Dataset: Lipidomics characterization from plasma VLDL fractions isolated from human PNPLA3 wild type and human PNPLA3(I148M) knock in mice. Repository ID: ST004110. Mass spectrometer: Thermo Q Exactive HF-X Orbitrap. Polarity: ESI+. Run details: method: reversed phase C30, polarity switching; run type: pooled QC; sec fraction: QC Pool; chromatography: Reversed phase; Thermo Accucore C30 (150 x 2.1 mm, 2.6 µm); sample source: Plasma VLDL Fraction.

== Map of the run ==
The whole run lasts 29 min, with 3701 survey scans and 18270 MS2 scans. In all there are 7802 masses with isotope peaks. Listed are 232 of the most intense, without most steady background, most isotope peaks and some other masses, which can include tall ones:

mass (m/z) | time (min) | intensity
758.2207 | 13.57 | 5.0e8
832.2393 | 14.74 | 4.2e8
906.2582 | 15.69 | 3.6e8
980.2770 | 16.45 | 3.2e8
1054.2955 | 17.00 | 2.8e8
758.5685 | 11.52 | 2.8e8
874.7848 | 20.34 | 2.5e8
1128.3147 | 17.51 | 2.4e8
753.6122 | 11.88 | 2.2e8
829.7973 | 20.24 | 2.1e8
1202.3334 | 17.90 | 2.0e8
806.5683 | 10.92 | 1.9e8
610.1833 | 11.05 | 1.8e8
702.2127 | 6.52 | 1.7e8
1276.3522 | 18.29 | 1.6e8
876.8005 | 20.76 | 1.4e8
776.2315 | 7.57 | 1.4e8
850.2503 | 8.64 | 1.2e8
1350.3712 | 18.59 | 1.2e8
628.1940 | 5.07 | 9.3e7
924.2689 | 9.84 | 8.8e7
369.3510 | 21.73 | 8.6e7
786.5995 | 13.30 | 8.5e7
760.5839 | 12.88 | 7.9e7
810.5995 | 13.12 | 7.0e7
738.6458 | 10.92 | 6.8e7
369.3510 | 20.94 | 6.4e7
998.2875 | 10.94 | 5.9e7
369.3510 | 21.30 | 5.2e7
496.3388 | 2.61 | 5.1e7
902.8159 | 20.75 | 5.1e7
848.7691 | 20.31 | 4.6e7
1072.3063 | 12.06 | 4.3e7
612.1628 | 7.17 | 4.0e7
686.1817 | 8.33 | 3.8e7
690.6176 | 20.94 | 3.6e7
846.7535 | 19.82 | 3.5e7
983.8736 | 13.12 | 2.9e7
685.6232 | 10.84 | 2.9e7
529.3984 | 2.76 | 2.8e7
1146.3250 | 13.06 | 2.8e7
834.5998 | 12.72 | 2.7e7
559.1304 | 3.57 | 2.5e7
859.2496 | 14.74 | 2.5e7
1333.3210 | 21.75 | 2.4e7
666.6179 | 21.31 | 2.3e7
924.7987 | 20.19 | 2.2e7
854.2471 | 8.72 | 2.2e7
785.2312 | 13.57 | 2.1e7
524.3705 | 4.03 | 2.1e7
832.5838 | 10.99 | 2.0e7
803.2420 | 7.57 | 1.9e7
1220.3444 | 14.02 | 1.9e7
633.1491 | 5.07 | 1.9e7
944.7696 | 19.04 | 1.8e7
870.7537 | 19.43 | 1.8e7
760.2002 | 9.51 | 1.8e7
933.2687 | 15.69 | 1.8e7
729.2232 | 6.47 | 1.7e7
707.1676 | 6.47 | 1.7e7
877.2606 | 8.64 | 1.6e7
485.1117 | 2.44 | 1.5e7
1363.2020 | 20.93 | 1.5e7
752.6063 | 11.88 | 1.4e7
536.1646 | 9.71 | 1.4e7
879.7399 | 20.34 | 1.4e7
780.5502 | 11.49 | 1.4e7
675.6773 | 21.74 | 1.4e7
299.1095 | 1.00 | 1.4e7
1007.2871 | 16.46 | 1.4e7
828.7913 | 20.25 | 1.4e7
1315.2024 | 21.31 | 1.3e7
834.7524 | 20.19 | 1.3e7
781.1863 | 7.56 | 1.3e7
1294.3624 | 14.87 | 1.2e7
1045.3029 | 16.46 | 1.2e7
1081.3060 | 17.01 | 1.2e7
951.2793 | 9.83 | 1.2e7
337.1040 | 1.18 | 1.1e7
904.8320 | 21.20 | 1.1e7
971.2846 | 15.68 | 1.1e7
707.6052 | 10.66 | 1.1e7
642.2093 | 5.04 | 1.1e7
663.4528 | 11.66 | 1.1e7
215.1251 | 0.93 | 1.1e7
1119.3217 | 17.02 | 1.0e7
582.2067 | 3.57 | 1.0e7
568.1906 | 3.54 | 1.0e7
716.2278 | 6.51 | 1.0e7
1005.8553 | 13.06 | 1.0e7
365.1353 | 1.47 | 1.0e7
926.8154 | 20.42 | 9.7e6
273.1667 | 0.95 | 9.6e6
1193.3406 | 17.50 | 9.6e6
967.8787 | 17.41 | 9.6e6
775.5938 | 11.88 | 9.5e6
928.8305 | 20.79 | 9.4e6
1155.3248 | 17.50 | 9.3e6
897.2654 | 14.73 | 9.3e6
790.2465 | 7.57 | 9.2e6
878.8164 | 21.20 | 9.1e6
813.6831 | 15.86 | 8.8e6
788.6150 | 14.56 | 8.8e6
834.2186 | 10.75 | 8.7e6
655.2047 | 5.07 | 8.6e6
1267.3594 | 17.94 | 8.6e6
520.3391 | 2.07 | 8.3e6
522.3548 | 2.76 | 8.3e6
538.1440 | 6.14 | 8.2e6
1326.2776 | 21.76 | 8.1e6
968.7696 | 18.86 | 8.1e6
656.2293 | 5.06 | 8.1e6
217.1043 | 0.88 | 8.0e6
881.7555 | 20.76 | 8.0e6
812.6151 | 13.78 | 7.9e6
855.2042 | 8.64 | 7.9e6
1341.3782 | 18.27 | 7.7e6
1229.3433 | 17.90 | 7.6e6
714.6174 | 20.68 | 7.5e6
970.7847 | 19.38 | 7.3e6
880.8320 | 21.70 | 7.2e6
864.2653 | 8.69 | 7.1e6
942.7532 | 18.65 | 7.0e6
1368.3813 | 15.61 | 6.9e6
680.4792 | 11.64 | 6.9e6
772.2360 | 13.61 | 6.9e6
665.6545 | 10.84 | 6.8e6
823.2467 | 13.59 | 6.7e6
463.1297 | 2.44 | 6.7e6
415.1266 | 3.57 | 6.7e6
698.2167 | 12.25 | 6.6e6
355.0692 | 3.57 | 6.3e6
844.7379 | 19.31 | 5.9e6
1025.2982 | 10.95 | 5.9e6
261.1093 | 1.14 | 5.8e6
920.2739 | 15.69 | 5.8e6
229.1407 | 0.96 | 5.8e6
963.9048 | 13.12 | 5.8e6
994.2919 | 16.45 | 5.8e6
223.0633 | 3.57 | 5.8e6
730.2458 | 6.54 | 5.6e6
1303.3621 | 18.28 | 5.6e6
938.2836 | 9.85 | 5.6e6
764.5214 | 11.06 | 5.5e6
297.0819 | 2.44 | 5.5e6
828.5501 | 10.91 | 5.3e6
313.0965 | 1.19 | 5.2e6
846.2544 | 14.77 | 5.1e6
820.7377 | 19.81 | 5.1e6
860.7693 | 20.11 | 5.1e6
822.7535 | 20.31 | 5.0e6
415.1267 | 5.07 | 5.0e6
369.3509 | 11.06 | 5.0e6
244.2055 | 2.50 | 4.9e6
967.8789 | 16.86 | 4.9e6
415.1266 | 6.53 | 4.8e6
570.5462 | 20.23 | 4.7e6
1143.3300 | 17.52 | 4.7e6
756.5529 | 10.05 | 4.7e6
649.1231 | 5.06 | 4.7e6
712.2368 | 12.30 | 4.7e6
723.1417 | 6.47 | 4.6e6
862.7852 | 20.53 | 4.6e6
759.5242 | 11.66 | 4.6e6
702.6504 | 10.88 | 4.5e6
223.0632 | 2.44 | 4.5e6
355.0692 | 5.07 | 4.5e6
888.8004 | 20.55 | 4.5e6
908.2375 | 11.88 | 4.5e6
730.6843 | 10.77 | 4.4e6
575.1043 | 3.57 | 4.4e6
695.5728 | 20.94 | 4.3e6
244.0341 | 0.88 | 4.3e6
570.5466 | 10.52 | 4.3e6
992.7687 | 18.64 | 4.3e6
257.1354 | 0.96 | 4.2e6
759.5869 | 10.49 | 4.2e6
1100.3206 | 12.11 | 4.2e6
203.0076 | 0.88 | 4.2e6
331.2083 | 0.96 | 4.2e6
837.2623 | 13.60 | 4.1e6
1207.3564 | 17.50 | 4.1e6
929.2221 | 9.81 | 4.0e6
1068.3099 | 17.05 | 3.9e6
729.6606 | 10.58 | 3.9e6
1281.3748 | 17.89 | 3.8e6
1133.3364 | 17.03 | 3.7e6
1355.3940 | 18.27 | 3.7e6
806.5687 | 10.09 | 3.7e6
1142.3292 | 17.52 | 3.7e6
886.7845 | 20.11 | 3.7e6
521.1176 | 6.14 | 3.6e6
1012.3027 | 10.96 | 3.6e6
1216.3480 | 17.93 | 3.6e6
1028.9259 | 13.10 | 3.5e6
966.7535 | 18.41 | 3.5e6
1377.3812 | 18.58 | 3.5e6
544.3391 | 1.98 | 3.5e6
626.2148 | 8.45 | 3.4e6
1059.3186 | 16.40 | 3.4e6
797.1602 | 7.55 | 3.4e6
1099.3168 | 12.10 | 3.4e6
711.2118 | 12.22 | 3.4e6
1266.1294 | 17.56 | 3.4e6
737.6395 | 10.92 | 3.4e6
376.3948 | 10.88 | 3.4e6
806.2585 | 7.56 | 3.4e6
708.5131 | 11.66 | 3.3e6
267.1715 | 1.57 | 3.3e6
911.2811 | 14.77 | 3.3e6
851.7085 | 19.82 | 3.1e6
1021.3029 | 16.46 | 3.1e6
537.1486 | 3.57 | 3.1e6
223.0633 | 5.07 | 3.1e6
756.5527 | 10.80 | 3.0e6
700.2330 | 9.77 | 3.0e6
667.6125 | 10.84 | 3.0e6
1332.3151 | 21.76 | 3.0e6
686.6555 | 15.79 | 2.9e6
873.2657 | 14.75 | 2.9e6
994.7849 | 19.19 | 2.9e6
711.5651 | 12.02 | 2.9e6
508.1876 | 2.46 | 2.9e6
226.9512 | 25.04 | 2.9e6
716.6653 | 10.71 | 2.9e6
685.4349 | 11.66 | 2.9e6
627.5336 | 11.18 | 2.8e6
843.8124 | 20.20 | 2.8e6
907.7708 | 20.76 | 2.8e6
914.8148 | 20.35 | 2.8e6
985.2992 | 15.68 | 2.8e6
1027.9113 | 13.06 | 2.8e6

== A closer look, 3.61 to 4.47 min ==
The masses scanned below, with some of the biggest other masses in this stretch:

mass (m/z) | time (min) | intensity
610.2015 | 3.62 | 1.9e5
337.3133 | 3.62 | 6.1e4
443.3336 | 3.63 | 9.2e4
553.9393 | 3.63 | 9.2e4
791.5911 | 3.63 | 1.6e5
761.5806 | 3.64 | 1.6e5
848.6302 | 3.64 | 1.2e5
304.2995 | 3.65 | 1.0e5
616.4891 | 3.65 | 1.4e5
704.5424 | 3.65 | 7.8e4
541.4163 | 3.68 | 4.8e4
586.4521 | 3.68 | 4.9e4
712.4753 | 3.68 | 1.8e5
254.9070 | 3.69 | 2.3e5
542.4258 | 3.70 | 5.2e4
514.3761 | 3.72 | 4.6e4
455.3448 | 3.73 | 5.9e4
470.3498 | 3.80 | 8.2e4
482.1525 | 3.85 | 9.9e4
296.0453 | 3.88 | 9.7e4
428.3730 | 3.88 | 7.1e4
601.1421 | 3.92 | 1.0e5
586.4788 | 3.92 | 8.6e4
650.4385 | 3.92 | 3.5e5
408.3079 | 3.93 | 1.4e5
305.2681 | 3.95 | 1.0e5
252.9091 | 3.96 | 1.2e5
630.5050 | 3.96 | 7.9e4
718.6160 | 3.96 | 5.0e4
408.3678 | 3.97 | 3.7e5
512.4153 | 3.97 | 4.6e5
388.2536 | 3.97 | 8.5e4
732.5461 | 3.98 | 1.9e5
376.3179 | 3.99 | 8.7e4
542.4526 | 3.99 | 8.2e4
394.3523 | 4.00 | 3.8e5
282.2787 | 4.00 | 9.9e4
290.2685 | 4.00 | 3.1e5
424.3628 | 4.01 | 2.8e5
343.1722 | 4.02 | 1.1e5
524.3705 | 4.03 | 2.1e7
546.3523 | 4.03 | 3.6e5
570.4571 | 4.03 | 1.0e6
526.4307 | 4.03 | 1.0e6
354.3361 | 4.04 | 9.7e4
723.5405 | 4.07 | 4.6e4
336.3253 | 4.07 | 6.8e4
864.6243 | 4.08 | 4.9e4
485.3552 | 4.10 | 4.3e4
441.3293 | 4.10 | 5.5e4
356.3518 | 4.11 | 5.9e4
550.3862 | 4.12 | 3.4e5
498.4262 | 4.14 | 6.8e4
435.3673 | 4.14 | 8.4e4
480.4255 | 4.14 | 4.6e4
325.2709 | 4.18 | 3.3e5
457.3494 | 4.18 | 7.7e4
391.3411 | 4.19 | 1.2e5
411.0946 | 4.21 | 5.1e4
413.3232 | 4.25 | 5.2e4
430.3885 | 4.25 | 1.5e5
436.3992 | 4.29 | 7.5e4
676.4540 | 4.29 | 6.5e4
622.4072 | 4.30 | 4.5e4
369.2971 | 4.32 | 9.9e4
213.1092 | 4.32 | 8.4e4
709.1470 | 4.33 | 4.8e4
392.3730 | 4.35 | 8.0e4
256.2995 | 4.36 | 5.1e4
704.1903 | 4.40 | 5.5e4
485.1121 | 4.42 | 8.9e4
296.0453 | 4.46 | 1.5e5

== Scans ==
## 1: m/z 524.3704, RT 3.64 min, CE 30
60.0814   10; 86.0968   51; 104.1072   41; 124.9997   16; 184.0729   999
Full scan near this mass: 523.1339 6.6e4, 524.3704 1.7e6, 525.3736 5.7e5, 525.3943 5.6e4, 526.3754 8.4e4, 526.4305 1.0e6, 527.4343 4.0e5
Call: Lipid: LPC 18:0 (C26H54NO7P, [M+H]+). The spectrum gives chain length, not branching or attachment site.
Annotated peaks: m/z 86.0968 C5H12N+; m/z 104.1072 C5H14NO+; m/z 184.0729 C5H15NO4P+

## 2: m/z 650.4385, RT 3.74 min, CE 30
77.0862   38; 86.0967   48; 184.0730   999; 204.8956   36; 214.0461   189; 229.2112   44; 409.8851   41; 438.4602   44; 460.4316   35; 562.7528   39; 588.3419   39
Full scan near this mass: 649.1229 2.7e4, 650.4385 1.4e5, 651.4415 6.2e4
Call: A weak lead: PC 25:1;O, C33H64NO9P, [M+H]+. Confidence 0.51.
Annotated peaks: m/z 86.0967 C5H12N+; m/z 184.0730 C5H15NO4P+

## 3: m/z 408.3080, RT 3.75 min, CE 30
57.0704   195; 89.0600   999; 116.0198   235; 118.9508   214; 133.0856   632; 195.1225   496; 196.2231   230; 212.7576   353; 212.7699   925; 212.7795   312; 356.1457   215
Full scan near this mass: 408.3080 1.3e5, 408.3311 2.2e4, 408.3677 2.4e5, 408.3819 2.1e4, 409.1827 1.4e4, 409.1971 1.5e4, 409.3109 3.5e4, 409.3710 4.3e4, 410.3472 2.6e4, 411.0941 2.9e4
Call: Ion formula probably C22H43NNaO4+. Much of the strong signal is not assigned to this ion. The spectrum may be mixed.

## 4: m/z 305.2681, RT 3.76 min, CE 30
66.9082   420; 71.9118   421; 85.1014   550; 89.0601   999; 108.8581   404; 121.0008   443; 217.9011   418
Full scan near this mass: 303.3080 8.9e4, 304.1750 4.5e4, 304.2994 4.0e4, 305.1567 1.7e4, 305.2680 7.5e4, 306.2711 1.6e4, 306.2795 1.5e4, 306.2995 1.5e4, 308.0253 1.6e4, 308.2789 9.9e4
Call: Ion formula probably C17H37O4+. A better scan would help confirm this. Much of the strong signal is not assigned to this ion.

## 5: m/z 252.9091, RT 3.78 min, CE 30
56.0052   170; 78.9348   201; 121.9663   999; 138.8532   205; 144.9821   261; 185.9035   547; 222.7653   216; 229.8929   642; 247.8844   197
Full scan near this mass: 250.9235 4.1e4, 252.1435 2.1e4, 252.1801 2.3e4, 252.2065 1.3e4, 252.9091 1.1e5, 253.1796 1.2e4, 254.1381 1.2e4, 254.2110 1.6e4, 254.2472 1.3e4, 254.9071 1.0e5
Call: Reads as inorganic or metal-containing ion. Confidence 0.80.

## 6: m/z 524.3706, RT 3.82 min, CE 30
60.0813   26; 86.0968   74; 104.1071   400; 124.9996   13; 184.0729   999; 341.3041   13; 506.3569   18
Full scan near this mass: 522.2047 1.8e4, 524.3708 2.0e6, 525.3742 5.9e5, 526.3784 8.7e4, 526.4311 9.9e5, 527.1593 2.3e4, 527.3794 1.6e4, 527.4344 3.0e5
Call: lysophosphatidylcholine; LPC 18:0; C26H54NO7P; [M+H]+.
Annotated peaks: m/z 86.0968 C5H12N+; m/z 104.1071 C5H14NO+; m/z 184.0729 C5H15NO4P+

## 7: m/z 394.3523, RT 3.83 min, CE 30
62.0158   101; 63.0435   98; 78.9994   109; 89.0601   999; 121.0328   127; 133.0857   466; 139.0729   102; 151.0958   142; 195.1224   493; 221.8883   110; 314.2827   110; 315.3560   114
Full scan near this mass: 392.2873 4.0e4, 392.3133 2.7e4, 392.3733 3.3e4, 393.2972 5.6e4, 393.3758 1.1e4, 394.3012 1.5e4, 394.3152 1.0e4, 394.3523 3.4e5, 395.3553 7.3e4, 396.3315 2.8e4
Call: C21H48NO5+; most likely C21H44O5 as [M+NH4]+. No structure assigned. Confidence 0.93. Likely class: Organooxygen compounds.
Annotated peaks: m/z 63.0435 C2H7O2+; m/z 151.0958 C6H15O4+; m/z 195.1224 C8H19O5+ (C13H29N lost)
Possible structures for C21H44O5 [M+NH4]+ (probability): 2-[2-[2-(2-tridecoxyethoxy)ethoxy]ethoxy]ethanol, CCCCCCCCCCCCCOCCOCCOCCOCCO 0.09; 2-[2-[2-(2-tridecan-7-yloxyethoxy)ethoxy]ethoxy]ethanol, CCCCCCC(CCCCCC)OCCOCCOCCOCCO 0.06; CCCCCCCCCCCC(C)OCCOCCOCCOCCO (in silico) 0.04; none of these 0.81

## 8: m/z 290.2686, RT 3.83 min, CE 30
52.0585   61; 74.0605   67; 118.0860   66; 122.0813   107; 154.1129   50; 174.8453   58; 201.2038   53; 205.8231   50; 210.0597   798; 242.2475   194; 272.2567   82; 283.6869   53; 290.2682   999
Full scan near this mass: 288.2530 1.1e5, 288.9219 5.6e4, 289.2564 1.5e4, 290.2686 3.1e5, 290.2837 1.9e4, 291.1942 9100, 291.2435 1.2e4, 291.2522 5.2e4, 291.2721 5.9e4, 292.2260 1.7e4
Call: Ion formula probably C16H36NO3+.

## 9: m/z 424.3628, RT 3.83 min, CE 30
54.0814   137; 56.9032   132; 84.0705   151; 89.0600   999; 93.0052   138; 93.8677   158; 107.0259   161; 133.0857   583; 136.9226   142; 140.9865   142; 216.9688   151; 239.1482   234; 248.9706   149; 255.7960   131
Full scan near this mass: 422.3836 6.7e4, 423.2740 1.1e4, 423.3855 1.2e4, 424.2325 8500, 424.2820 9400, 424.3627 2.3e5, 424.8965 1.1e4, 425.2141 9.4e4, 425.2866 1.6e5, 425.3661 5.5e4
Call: [M+NH4]+ of C22H46O6; a weak lead is Laureth-5, CCCCCCCCCCCCOCCOCCOCCOCCOCCO or something close to it. Confidence 0.57.
Annotated peaks: m/z 239.1482 C10H23O6+ (C12H27N lost)

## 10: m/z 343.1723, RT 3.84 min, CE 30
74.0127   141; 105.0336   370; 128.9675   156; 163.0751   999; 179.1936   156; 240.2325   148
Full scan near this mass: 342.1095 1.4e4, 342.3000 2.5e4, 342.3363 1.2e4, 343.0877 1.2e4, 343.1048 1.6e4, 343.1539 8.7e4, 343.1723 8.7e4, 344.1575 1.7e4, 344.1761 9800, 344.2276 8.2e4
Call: Ranked ion formulas (unconfirmed): C21H27O2S+, score 0.24; C15H28NaO7+, score 0.19. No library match. The spectrum may be mixed.

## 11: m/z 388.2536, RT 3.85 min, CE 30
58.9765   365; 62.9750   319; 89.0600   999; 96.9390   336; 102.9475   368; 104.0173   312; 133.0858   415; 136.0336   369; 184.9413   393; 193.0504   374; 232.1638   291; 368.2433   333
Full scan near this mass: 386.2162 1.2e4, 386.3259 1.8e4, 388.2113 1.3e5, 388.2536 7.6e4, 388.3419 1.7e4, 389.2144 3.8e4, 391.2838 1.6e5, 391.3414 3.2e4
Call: Likely Octaethylene glycol, OCCOCCOCCOCCOCCOCCOCCOCCO (C16H34O9, [M+NH4]+). Much of the strong signal is not assigned to this ion. The spectrum may be mixed.

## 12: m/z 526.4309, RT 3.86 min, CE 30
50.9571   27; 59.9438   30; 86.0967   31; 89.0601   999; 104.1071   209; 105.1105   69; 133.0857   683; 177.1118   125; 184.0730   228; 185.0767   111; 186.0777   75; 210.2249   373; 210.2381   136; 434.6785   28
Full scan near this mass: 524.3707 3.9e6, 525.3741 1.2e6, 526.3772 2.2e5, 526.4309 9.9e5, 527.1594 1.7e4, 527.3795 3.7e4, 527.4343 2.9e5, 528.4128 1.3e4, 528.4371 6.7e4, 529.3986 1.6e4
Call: The ion is C27H60NO8+. Confidence 0.93.

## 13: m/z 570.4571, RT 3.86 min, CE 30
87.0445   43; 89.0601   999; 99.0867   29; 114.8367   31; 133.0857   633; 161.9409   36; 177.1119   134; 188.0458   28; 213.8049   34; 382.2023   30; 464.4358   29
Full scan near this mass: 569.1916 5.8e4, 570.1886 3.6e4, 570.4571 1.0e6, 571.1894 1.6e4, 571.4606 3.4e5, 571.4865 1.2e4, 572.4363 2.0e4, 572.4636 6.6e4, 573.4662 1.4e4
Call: C29H64NO9+; most likely C29H60O9 as [M+NH4]+. No structure assigned. Confidence 0.94. Likely class: Organooxygen compounds.
Annotated peaks: m/z 87.0445 C4H7O2+; m/z 89.0601 C4H9O2+; m/z 133.0857 C6H13O3+; m/z 177.1119 C8H17O4+
Possible structures for C29H60O9 [M+NH4]+ (probability): CCCCCCCCCCCC(C)OCCOCCOCCOCCOCCOCCOCCOCCO 0.26; CCCCCCCCCCCCCOCCOCCOCCOCCOCCOCCOCCOCCO 0.14; CCCCCCCCCCC(CC)OCCOCCOCCOCCOCCOCCOCCOCCO (in silico) 0.04; CCCCCCC(CCCCCC)OCCOCCOCCOCCOCCOCCOCCOCCO (in silico) 0.03; none of these 0.53

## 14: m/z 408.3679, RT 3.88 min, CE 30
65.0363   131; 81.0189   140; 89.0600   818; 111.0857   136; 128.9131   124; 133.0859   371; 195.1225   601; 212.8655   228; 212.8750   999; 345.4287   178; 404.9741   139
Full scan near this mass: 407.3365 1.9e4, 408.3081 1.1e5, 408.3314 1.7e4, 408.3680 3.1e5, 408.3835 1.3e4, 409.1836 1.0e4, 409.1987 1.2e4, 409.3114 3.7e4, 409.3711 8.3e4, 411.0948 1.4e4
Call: Ion formula probably C22H50NO5+. A better scan would help confirm this. Much of the strong signal is not assigned to this ion.

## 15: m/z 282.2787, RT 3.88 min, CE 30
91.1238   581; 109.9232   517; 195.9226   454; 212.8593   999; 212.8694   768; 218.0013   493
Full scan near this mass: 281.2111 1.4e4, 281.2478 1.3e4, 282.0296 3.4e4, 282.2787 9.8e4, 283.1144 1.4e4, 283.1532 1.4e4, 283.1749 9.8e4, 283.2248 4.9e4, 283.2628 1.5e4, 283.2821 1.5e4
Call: Ion formula probably C18H36NO+. May be an in-source fragment. Much of the strong signal is not assigned to this ion.

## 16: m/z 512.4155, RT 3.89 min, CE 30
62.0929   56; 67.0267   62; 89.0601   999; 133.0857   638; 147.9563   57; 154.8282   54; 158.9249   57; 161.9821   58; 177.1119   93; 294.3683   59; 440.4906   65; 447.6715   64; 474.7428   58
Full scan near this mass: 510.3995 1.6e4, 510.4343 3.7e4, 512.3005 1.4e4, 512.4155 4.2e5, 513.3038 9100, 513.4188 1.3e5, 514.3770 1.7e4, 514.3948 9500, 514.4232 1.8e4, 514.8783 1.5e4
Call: C26H58NO8+; most likely C26H54O8 as [M+NH4]+. No structure assigned. Confidence 0.89. Likely class: Organooxygen compounds. A better scan would help confirm this.
Annotated peaks: m/z 89.0601 C4H9O2+; m/z 133.0857 C6H13O3+; m/z 177.1119 C8H17O4+
Possible structures for C26H54O8 [M+NH4]+ (probability): Dodecylheptaglycol, CCCCCCCCCCCCOCCOCCOCCOCCOCCOCCOCCO 0.29; CCCCCCCCCCC(C)OCCOCCOCCOCCOCCOCCOCCO (in silico) 0.05; none of these 0.66

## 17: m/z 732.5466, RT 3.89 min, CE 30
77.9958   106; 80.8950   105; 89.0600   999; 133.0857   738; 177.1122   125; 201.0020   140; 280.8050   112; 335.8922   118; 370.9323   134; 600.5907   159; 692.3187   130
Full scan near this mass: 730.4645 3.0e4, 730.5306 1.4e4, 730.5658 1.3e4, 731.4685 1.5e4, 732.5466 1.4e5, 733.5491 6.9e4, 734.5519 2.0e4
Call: C36H78NO13+; most likely C36H74O13 as [M+NH4]+. No structure assigned. Confidence 0.75.
Annotated peaks: m/z 89.0600 C4H9O2+; m/z 133.0857 C6H13O3+; m/z 177.1122 C8H17O4+
Possible structures for C36H74O13 [M+NH4]+ (probability): CCCCCCCCCCCCOCCOCCOCCOCCOCCOCCOCCOCCOCCOCCOCCOCCO 0.43; CCCCCCCOCCOCCOCCOCCOCCOCCOCCOCCOCCOCCOCCOCCOCCCCC 0.07; CCCCCCOCCOCCOCCOCCOCCOCCOCCOCCOCCOCCOCCOCCOCCCCCC 0.06; none of these 0.44

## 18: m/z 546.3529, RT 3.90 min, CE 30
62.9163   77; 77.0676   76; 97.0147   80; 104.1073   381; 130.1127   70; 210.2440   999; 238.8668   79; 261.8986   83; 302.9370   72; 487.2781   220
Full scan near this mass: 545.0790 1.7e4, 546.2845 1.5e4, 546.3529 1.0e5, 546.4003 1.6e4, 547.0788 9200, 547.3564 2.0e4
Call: This mass peaks at the same time as that of scan 1, and together they fit one molecule, C26H54NO7P, as [M+H]+ there and [M+Na]+ here. The ion is then C26H54NNaO7P+.

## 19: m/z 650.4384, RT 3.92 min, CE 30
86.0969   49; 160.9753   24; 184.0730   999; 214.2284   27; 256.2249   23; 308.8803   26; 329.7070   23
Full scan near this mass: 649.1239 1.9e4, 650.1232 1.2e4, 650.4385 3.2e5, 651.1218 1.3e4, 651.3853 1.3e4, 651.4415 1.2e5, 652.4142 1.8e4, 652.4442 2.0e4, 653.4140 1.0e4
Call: Probably PC 25:1;O, C33H64NO9P, as [M+H]+. Confidence 0.80.
Annotated peaks: m/z 86.0969 C5H12N+; m/z 184.0730 C5H15NO4P+

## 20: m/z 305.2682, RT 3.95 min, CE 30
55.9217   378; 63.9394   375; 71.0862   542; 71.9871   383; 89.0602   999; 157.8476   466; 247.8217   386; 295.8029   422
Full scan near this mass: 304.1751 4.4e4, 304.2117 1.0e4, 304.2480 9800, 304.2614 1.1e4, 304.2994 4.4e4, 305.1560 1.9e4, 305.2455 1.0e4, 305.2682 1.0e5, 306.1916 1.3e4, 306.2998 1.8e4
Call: Ion formula probably C17H37O4+. Much of the strong signal is not assigned to this ion.

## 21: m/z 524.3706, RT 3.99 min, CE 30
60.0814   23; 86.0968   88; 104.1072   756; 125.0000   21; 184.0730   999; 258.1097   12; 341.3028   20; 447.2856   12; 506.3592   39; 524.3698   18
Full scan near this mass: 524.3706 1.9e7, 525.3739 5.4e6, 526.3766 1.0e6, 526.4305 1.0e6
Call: Lipid: LPC 18:0 (C26H54NO7P, [M+H]+).
Annotated peaks: m/z 86.0968 C5H12N+; m/z 104.1072 C5H14NO+; m/z 184.0730 C5H15NO4P+; m/z 524.3698 precursor

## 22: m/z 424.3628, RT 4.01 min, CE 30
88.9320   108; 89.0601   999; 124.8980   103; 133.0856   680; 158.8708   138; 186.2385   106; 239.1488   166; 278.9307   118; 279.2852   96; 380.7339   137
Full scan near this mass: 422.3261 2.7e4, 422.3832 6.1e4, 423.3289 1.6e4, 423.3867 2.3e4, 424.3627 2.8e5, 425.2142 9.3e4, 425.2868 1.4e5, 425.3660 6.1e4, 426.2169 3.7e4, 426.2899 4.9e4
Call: [M+NH4]+ of C22H46O6; a weak lead is Laureth-5, CCCCCCCCCCCCOCCOCCOCCOCCOCCO or something close to it. A better scan would help confirm this. Confidence 0.53.
Annotated peaks: m/z 239.1488 C10H23O6+ (C12H27N lost)

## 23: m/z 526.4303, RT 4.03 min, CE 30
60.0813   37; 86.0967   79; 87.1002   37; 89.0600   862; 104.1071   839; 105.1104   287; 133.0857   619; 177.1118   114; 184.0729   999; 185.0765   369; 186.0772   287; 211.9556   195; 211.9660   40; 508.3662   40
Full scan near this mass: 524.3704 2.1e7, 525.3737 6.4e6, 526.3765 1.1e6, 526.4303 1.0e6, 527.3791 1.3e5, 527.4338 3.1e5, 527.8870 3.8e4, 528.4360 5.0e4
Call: Fragments with one fitting formula: 133.0857 C6H13O3+, 104.1071 C5H14NO+, 89.0600 C4H9O2+, 86.0967 C5H12N+. No formula scored well. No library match. The spectrum may be mixed.

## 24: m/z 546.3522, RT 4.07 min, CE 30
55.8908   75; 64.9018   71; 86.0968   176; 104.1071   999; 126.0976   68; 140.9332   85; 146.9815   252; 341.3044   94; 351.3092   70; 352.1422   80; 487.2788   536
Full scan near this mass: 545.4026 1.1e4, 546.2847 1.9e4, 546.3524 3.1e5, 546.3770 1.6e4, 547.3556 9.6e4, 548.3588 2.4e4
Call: This mass peaks at the same time as that of scan 1, and the two masses fit one molecule, C26H54NO7P, as [M+H]+ there and [M+Na]+ here. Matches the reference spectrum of LPC 18:0: C26H54NO7P, ion [M+Na]+. Compound class: lysophosphatidylcholine.
Annotated peaks: m/z 86.0968 C5H12N+; m/z 104.1071 C5H14NO+; m/z 146.9815 C2H5NaO4P+; m/z 341.3044 C21H41O3+; m/z 487.2788 C23H45NaO7P+ (C3H9N lost)

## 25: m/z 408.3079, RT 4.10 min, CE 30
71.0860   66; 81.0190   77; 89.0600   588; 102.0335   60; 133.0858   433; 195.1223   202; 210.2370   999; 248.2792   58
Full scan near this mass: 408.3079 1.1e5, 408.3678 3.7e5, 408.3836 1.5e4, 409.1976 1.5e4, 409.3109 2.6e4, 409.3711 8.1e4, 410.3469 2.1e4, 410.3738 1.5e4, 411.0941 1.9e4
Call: Ion formula probably C22H43NNaO4+. Confidence 0.65. The spectrum may be mixed.
Annotated peaks: m/z 71.0860 C5H11+; m/z 102.0335 C7H4N+
Possible structures for C22H43NO4 [M+Na]+ (probability): CCCCCCCCCCCCCCCCC(O)CC(=O)NC(C)C(=O)O (in silico) 0.11; none of these 0.89

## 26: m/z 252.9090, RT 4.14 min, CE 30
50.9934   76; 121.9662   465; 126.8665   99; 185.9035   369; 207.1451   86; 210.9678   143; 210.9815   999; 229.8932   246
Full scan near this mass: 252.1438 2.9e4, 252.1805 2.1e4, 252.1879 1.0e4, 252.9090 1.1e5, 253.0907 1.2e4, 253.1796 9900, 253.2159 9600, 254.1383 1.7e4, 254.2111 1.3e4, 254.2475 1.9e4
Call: Reads as inorganic or metal-containing ion. Confidence 0.65.

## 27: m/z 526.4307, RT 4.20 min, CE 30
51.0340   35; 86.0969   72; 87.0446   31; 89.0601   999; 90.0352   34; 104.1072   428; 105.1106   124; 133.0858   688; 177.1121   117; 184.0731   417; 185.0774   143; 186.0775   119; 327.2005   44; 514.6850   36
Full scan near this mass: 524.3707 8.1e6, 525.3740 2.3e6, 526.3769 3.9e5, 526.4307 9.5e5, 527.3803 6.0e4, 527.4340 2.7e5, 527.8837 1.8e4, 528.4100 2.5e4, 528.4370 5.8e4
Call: Fragments with one fitting formula: 133.0858 C6H13O3+, 104.1072 C5H14NO+, 89.0601 C4H9O2+, 86.0969 C5H12N+. No formula scored well. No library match.

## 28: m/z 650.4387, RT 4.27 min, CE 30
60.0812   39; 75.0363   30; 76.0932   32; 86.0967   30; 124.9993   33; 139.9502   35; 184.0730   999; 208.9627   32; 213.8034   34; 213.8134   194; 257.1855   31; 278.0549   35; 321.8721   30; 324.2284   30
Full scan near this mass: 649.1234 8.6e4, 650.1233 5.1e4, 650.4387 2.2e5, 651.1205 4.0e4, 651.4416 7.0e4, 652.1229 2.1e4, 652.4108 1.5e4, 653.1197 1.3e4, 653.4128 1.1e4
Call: [M+H]+ of PC 25:1;O, C33H64NO9P. Confidence 0.93.
Annotated peaks: m/z 184.0730 C5H15NO4P+

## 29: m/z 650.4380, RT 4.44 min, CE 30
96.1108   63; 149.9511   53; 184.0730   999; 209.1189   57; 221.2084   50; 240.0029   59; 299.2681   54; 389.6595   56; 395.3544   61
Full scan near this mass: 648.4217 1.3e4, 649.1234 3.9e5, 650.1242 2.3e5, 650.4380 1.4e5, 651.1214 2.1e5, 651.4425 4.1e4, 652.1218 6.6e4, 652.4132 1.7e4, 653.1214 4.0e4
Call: A weak lead: PC 25:1;O, C33H64NO9P, [M+H]+. Confidence 0.51. The spectrum may be mixed.
Annotated peaks: m/z 184.0730 C5H15NO4P+

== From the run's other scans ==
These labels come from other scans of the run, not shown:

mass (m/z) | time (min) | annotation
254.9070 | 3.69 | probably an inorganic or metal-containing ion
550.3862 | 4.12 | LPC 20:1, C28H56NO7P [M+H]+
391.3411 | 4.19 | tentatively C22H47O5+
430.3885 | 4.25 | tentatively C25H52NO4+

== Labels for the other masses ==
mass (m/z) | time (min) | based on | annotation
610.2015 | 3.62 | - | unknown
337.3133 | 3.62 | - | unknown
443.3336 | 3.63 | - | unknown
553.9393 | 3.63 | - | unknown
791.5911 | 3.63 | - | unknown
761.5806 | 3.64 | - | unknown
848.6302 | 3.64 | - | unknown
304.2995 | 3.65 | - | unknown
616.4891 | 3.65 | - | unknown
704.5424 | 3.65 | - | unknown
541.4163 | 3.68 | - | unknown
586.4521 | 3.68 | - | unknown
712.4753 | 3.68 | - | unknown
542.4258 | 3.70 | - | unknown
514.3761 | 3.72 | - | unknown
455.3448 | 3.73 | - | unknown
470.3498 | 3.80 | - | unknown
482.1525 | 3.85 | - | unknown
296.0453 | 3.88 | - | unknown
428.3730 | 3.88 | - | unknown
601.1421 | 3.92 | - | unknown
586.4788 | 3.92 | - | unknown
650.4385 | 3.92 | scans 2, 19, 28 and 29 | likely PC 25:1;O, C33H64NO9P [M+H]+
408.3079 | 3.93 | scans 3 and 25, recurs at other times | tentatively C22H43NNaO4+ (the spectrum may be mixed) (perhaps background, or a peak's tail)
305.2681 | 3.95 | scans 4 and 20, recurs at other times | tentatively C17H37O4+ (the spectrum may be mixed) (perhaps background, or a peak's tail)
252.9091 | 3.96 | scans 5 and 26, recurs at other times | probably an inorganic or metal-containing ion (perhaps background, or a peak's tail)
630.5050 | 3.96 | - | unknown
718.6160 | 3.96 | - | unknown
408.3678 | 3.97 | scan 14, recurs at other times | tentatively C22H50NO5+ (the spectrum may be mixed) (perhaps background, or a peak's tail)
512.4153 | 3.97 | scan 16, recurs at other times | probably C26H54O8 [M+NH4]+ (perhaps background, or a peak's tail)
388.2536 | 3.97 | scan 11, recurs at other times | likely Octaethylene glycol, C16H34O9 [M+NH4]+ (the spectrum may be mixed), usually a lab contaminant (perhaps background, or a peak's tail)
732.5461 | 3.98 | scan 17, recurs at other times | probably C36H74O13 [M+NH4]+ (perhaps background, or a peak's tail)
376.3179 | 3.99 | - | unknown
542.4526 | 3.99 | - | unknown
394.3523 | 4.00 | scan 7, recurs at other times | probably C21H44O5 [M+NH4]+ (perhaps background, or a peak's tail)
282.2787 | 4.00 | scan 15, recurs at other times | tentatively C18H36NO+ (the spectrum may be mixed) (perhaps background, or a peak's tail)
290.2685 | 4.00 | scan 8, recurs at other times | tentatively C16H36NO3+ (perhaps background, or a peak's tail)
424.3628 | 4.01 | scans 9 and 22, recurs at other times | tentatively Laureth-5 or an isomer, C22H46O6 [M+NH4]+, usually a lab contaminant (perhaps background, or a peak's tail)
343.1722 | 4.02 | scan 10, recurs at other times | unknown (perhaps background, or a peak's tail)
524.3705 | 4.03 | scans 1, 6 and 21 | LPC 18:0, C26H54NO7P [M+H]+
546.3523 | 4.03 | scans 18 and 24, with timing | probably [M+Na]+ of the molecule that gives 524.3705 (LPC 18:0)
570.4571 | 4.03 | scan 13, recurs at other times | probably C29H60O9 [M+NH4]+ (perhaps background, or a peak's tail)
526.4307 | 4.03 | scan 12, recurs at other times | C27H60NO8+ (perhaps background, or a peak's tail)
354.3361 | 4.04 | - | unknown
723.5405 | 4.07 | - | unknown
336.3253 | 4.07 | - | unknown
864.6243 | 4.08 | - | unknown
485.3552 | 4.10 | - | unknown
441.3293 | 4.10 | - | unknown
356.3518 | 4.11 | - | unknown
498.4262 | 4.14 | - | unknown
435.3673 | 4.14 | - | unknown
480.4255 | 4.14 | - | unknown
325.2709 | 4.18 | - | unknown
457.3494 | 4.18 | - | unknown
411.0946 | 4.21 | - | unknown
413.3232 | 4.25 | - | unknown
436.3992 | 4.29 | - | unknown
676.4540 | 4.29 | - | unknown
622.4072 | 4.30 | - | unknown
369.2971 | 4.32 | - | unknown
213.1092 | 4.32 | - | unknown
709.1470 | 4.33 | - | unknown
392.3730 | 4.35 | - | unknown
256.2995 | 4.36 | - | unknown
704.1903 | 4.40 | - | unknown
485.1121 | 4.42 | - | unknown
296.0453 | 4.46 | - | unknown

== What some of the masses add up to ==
- At 4.03 min, 2 masses probably come from one molecule, LPC 18:0 (C26H54NO7P): 524.3705 [M+H]+ and 546.3523 [M+Na]+.